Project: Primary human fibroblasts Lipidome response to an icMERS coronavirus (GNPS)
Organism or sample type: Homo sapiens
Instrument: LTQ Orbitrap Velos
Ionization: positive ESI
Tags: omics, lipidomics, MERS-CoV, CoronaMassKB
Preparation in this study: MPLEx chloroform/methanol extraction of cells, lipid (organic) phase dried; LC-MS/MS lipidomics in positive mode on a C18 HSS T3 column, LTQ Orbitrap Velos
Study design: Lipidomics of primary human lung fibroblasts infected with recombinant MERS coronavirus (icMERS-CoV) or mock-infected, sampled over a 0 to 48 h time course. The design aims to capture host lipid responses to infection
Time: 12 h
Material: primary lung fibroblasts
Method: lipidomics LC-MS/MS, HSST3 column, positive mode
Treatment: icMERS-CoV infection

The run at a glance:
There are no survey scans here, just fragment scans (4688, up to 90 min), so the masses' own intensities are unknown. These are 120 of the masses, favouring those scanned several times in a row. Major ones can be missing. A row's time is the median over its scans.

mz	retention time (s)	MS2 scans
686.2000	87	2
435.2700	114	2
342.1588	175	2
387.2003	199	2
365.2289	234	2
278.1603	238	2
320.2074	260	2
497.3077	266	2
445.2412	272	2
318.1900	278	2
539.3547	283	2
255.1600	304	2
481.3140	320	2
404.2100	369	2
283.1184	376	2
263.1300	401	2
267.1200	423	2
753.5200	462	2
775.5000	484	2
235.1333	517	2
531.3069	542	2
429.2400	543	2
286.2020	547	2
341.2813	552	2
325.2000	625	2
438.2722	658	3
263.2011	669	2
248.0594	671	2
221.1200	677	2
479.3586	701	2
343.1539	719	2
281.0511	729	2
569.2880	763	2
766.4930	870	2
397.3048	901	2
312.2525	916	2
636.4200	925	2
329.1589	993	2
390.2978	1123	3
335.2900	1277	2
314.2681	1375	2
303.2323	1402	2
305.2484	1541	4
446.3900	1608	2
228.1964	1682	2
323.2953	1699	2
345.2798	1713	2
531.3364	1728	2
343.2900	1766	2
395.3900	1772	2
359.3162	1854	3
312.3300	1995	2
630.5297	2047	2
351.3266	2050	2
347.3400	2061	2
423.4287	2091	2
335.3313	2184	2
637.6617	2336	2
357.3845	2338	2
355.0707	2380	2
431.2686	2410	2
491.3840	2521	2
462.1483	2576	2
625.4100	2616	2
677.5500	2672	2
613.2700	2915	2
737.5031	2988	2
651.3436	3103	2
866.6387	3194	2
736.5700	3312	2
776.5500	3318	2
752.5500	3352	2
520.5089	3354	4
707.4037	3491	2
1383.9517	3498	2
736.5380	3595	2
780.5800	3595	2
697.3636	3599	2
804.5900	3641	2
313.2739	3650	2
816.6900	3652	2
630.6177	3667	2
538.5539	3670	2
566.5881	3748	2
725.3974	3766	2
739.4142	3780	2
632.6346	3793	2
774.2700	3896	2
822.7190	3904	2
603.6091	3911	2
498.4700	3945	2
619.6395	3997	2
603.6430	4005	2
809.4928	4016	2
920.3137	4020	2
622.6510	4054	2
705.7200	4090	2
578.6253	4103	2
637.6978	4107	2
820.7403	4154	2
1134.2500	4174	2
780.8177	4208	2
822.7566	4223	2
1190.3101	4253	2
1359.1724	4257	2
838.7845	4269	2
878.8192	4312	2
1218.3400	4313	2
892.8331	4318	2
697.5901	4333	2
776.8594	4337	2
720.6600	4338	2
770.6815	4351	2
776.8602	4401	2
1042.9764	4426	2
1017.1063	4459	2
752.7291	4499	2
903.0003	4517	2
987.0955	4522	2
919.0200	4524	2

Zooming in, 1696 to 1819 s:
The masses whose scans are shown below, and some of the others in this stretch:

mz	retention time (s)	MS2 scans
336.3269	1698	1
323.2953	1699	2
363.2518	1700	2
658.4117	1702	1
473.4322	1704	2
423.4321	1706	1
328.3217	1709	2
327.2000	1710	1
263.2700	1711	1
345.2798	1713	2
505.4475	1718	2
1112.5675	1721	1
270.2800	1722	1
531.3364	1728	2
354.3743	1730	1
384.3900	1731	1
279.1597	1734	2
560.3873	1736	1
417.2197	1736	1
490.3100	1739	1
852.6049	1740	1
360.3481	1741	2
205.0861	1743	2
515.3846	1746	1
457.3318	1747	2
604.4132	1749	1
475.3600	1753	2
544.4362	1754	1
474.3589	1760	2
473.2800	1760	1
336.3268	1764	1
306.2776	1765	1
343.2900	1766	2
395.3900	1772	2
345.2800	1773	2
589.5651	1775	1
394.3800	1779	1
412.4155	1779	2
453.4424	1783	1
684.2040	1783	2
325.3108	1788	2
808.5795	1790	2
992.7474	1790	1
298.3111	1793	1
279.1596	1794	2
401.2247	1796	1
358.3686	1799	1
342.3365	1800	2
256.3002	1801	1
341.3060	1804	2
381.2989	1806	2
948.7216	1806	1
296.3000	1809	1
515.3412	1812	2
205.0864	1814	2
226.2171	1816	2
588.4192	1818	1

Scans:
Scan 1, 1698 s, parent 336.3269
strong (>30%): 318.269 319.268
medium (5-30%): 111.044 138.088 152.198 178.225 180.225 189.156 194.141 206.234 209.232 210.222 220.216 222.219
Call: Ion formula probably C22H42NO+. A better scan would help confirm this.

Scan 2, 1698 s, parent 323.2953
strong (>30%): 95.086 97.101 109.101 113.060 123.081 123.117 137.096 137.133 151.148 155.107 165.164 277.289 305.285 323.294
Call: Likely formula C21H38O2 ([M+H]+, ion C21H39O2+).
Annotated peaks: 323.294 precursor; 305.285 C21H37O+; 277.289 C20H37+; 165.164 C12H21+; 155.107 C9H15O2+; 151.148 C11H19+; 137.133 C10H17+; 137.096 C9H13O+; 123.117 C9H15+; 123.081 C8H11O+; 113.060 C6H9O2+; 109.101 C8H13+; 97.101 C7H13+; 95.086 C7H11+

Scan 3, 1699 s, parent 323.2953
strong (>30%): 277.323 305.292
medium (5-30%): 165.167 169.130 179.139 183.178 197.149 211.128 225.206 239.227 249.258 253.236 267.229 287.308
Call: Ion formula C21H39O2+; adduct and structure open. A better scan would help confirm this. Some main peaks are unassigned, so the spectrum may be mixed.

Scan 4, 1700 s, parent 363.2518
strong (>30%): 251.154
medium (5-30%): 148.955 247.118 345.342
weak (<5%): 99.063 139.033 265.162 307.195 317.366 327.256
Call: Ion formula C20H36NaO4+; adduct and structure open. A better scan would help confirm this.

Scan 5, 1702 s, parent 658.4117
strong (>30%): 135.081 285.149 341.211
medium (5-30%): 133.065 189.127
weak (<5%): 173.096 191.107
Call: Likely formula C41H52O6 ([M+NH4]+, ion C41H56NO6+). Class: Benzene and substituted derivatives.
Annotated peaks: 341.211 C22H29O3+; 285.149 C18H21O3+; 189.127 C13H17O+; 135.081 C9H11O+; 133.065 C9H9O+
Structure candidates for C41H52O6 [M+NH4]+, most likely first: CC(C)(C)c1ccc(OCC(O)COc2ccc(C(C)(C)c3ccc(OCC(O)COc4ccc(C(C)(C)C)cc4)cc3)cc2)cc1 (in silico), p=0.22; something else, p=0.78

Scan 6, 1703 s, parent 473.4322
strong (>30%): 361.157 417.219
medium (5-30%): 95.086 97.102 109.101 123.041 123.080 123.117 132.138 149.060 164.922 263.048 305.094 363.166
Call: Fragments with one fitting formula: 132.138 C7H18NO+, 123.117 C9H15+, 97.102 C7H13+. No formula scored well. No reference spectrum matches.

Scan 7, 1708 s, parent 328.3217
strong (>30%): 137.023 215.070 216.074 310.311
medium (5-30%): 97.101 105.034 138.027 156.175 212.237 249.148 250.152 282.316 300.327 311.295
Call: Likely formula C20H41NO2 ([M+H]+, ion C20H42NO2+).

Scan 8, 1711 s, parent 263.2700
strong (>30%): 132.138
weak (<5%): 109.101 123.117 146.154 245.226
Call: Ion formula probably C14H35N2O2+. A better scan would help confirm this.
Annotated peaks: 132.138 C7H18NO+

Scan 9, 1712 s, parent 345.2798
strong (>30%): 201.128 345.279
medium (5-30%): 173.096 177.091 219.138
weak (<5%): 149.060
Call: Ion formula C23H37O2+; adduct and structure open.
Annotated peaks: 345.279 precursor; 219.138 C14H19O2+; 201.128 C14H17O+; 177.091 C11H13O2+; 173.096 C12H13O+

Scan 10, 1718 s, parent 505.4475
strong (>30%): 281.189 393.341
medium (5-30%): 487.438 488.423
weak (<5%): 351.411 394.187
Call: Formula candidates: C30H57N4O2+ 0.75. If right, neutral C30H56N4O2, [M+H]+. If C30H57N4O2+: assigned product ions: 488.423 C30H54N3O2+, 487.438 C30H55N4O+. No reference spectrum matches.

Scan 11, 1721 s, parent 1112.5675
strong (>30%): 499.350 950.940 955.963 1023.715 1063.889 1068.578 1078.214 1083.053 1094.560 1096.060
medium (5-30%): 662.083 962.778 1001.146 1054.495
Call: Neutral losses: H2O to 1094.560, CO2 to 1068.578. No formula scored well. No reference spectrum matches.

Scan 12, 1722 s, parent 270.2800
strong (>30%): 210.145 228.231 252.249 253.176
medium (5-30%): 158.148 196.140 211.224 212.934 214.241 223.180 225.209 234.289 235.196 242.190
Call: Ion formula probably C17H36NO+. A better scan would help confirm this.

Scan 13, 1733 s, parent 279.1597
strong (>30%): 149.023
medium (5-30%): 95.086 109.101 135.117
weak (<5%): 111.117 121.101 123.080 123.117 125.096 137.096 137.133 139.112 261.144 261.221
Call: Likely formula C16H22O4 ([M+H]+, ion C16H23O4+). Class: Benzene and substituted derivatives.
Annotated peaks: 149.023 C8H5O3+; 135.117 C10H15+; 123.117 C9H15+; 121.101 C9H13+; 109.101 C8H13+; 95.086 C7H11+

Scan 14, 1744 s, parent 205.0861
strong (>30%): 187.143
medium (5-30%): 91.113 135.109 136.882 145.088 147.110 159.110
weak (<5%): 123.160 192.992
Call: Ion formula C12H13O3+; adduct and structure open. A better scan would help confirm this. Some main peaks are unassigned, so the spectrum may be mixed.

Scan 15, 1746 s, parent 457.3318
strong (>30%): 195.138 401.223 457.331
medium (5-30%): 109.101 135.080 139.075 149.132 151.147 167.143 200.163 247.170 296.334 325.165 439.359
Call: Ion formula probably C29H45O4+. A better scan would help confirm this.
Annotated peaks: 457.331 precursor; 247.170 C16H23O2+; 195.138 C12H19O2+; 167.143 C11H19O+; 151.147 C11H19+; 149.132 C11H17+; 139.075 C8H11O2+; 135.080 C9H11O+; 109.101 C8H13+

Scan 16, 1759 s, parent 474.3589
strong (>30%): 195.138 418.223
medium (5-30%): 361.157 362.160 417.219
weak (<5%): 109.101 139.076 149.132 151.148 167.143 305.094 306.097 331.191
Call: Likely formula C29H44O4 ([M+NH4]+, ion C29H48NO4+).
Annotated peaks: 195.138 C12H19O2+; 151.148 C11H19+

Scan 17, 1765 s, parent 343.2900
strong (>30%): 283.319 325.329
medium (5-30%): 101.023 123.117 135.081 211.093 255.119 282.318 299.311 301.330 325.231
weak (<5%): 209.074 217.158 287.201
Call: Fragments with one fitting formula: 123.117 C9H15+, 101.023 C4H5O3+. No formula scored well. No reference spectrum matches.

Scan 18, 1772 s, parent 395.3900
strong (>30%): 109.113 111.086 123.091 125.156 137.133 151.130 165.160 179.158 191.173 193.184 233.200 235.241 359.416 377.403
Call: Ion formula C26H51O2+; adduct and structure open. A better scan would help confirm this. Some main peaks are unassigned, so the spectrum may be mixed.

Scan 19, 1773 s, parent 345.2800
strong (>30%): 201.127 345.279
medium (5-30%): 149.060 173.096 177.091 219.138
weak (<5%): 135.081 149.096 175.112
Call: Ion formula C23H37O2+; adduct and structure open.
Annotated peaks: 345.279 precursor; 219.138 C14H19O2+; 201.127 C14H17O+; 177.091 C11H13O2+; 173.096 C12H13O+; 149.060 C9H9O2+

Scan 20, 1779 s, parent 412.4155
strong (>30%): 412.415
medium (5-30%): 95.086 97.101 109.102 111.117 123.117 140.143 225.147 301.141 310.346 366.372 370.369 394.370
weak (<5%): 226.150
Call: Ion formula probably C26H54NO2+.
Annotated peaks: 412.415 precursor; 370.369 C23H48NO2+; 366.372 C24H48NO+; 310.346 C21H44N+; 140.143 C9H18N+; 123.117 C9H15+; 111.117 C8H15+; 109.102 C8H13+; 97.101 C7H13+; 95.086 C7H11+
Structure candidates for C26H53NO2 [M+H]+, most likely first: 2-(icosylamino)-4-methylpentanoic acid, CCCCCCCCCCCCCCCCCCCCNC(CC(C)C)C(=O)O, p=0.24; CCCCCCCCCCCCCCCCCCCCNC(C(=O)O)C(C)CC, p=0.09; something else, p=0.67

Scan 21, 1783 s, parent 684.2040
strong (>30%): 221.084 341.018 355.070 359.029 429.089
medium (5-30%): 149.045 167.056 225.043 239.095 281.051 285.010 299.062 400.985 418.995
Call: Reads as siloxane background ion.

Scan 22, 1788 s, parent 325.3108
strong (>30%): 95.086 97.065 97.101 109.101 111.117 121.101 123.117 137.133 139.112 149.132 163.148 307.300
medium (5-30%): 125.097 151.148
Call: Likely formula C21H40O2 ([M+H]+, ion C21H41O2+).
Annotated peaks: 307.300 C21H39O+; 163.148 C12H19+; 151.148 C11H19+; 149.132 C11H17+; 139.112 C9H15O+; 137.133 C10H17+; 125.097 C8H13O+; 123.117 C9H15+; 121.101 C9H13+; 111.117 C8H15+; 109.101 C8H13+; 97.101 C7H13+; 97.065 C6H9O+; 95.086 C7H11+

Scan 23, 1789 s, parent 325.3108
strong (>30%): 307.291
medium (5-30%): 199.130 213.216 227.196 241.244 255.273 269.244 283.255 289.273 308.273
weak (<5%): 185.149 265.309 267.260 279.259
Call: Ion formula C21H41O2+; adduct and structure open. A better scan would help confirm this. Some main peaks are unassigned, so the spectrum may be mixed.

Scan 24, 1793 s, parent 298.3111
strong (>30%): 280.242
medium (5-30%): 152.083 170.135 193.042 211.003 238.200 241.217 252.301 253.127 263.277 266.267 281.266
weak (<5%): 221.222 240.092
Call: Ion formula probably C19H40NO+.

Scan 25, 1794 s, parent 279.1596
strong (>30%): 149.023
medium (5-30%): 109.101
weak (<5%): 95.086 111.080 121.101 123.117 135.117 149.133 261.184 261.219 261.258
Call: Likely formula C16H22O4 ([M+H]+, ion C16H23O4+). Class: Benzene and substituted derivatives.
Annotated peaks: 149.023 C8H5O3+; 135.117 C10H15+; 123.117 C9H15+; 109.101 C8H13+; 95.086 C7H11+

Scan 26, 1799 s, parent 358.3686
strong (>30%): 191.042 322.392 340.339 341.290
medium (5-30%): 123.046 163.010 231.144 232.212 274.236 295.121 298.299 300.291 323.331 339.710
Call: Ion formula probably C22H48NO2+.

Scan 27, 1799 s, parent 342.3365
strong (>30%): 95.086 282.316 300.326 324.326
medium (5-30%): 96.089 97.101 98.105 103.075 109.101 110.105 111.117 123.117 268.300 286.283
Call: Likely formula C21H43NO2 ([M+H]+, ion C21H44NO2+).
Annotated peaks: 324.326 C21H42NO+; 300.326 C19H42NO+; 282.316 C19H40N+; 268.300 C18H38N+; 123.117 C9H15+; 111.117 C8H15+; 109.101 C8H13+; 103.075 C5H11O2+; 97.101 C7H13+; 95.086 C7H11+

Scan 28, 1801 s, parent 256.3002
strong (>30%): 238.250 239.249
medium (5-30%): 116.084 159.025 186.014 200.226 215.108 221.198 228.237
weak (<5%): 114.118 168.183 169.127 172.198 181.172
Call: Ion formula probably C17H38N+. A better scan would help confirm this. Some main peaks are unassigned, so the spectrum may be mixed.

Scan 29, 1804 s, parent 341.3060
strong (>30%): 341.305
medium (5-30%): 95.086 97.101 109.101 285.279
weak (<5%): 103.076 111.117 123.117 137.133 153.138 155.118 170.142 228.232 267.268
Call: Likely the lipid MG 18:0 (C21H42O4, [M+H-H2O]+).
Annotated peaks: 341.305 precursor; 285.279 C18H37O2+; 267.268 C18H35O+; 137.133 C10H17+; 123.117 C9H15+; 111.117 C8H15+; 109.101 C8H13+; 103.076 C5H11O2+; 97.101 C7H13+; 95.086 C7H11+

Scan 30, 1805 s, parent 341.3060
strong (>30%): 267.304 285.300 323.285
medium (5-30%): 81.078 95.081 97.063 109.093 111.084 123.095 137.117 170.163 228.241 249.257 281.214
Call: Ion formula C21H41O3+; adduct and structure open. A better scan would help confirm this. Some main peaks are unassigned, so the spectrum may be mixed.

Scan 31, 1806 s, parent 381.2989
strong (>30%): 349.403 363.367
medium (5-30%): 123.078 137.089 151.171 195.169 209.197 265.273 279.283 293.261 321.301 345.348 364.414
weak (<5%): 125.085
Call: Ion formula probably C21H42NaO4+. A better scan would help confirm this. Some main peaks are unassigned, so the spectrum may be mixed.

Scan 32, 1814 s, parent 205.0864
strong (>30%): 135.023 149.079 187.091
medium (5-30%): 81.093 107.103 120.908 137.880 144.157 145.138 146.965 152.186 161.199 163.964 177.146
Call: Ion formula C12H13O3+; adduct and structure open. A better scan would help confirm this. Some main peaks are unassigned, so the spectrum may be mixed.

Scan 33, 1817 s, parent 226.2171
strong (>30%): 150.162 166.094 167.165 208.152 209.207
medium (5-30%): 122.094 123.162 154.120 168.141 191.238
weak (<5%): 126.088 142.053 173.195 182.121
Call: Ion formula probably C14H28NO+. A better scan would help confirm this. Some main peaks are unassigned, so the spectrum may be mixed.

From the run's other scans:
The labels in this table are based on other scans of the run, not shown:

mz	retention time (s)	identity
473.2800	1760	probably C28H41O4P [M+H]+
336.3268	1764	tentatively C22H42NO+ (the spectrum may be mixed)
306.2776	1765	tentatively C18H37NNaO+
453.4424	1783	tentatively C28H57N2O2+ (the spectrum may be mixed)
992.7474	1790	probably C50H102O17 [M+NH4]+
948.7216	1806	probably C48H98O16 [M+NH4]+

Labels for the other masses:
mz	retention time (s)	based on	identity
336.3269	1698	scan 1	tentatively C22H42NO+
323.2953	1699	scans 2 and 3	probably C21H38O2 [M+H]+
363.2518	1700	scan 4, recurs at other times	probably C20H36NaO4+ (perhaps background, or a peak's tail)
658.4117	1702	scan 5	probably C41H52O6 [M+NH4]+
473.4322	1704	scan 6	not assigned
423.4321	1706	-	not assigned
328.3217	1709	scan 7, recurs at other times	probably C20H41NO2 [M+H]+ (perhaps background, or a peak's tail)
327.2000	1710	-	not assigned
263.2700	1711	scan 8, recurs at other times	tentatively C14H35N2O2+ (perhaps background, or a peak's tail)
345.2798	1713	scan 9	C23H37O2+
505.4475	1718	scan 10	not assigned
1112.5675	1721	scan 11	not assigned
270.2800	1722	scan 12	tentatively C17H36NO+
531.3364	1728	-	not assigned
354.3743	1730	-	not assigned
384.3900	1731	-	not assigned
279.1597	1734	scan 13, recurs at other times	probably C16H22O4 [M+H]+ (perhaps background, or a peak's tail)
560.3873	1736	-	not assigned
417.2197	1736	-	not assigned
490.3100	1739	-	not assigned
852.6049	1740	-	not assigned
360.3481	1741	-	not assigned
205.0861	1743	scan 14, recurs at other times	probably C12H13O3+ (the spectrum may be mixed) (perhaps background, or a peak's tail)
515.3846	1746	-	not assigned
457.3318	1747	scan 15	tentatively C29H45O4+
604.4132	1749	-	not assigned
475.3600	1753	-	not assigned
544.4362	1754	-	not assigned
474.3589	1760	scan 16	probably C29H44O4 [M+NH4]+
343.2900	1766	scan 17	not assigned
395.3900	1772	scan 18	probably C26H51O2+ (the spectrum may be mixed)
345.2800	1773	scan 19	C23H37O2+
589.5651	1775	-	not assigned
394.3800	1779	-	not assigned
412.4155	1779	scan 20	tentatively C26H54NO2+
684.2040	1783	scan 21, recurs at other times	probably a siloxane background ion (perhaps background, or a peak's tail)
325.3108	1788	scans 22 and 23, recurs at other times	probably C21H40O2 [M+H]+ (perhaps background, or a peak's tail)
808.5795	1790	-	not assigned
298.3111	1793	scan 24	tentatively C19H40NO+
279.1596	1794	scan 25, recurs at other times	probably C16H22O4 [M+H]+ (perhaps background, or a peak's tail)
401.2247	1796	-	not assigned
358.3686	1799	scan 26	tentatively C22H48NO2+
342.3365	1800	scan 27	probably C21H43NO2 [M+H]+
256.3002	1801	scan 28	tentatively C17H38N+ (the spectrum may be mixed)
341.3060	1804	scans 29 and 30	likely MG 18:0, C21H42O4 [M+H-H2O]+
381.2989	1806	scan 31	tentatively C21H42NaO4+ (the spectrum may be mixed)
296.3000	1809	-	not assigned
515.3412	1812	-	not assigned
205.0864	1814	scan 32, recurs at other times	probably C12H13O3+ (the spectrum may be mixed) (perhaps background, or a peak's tail)
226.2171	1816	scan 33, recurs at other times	tentatively C14H28NO+ (the spectrum may be mixed) (perhaps background, or a peak's tail)
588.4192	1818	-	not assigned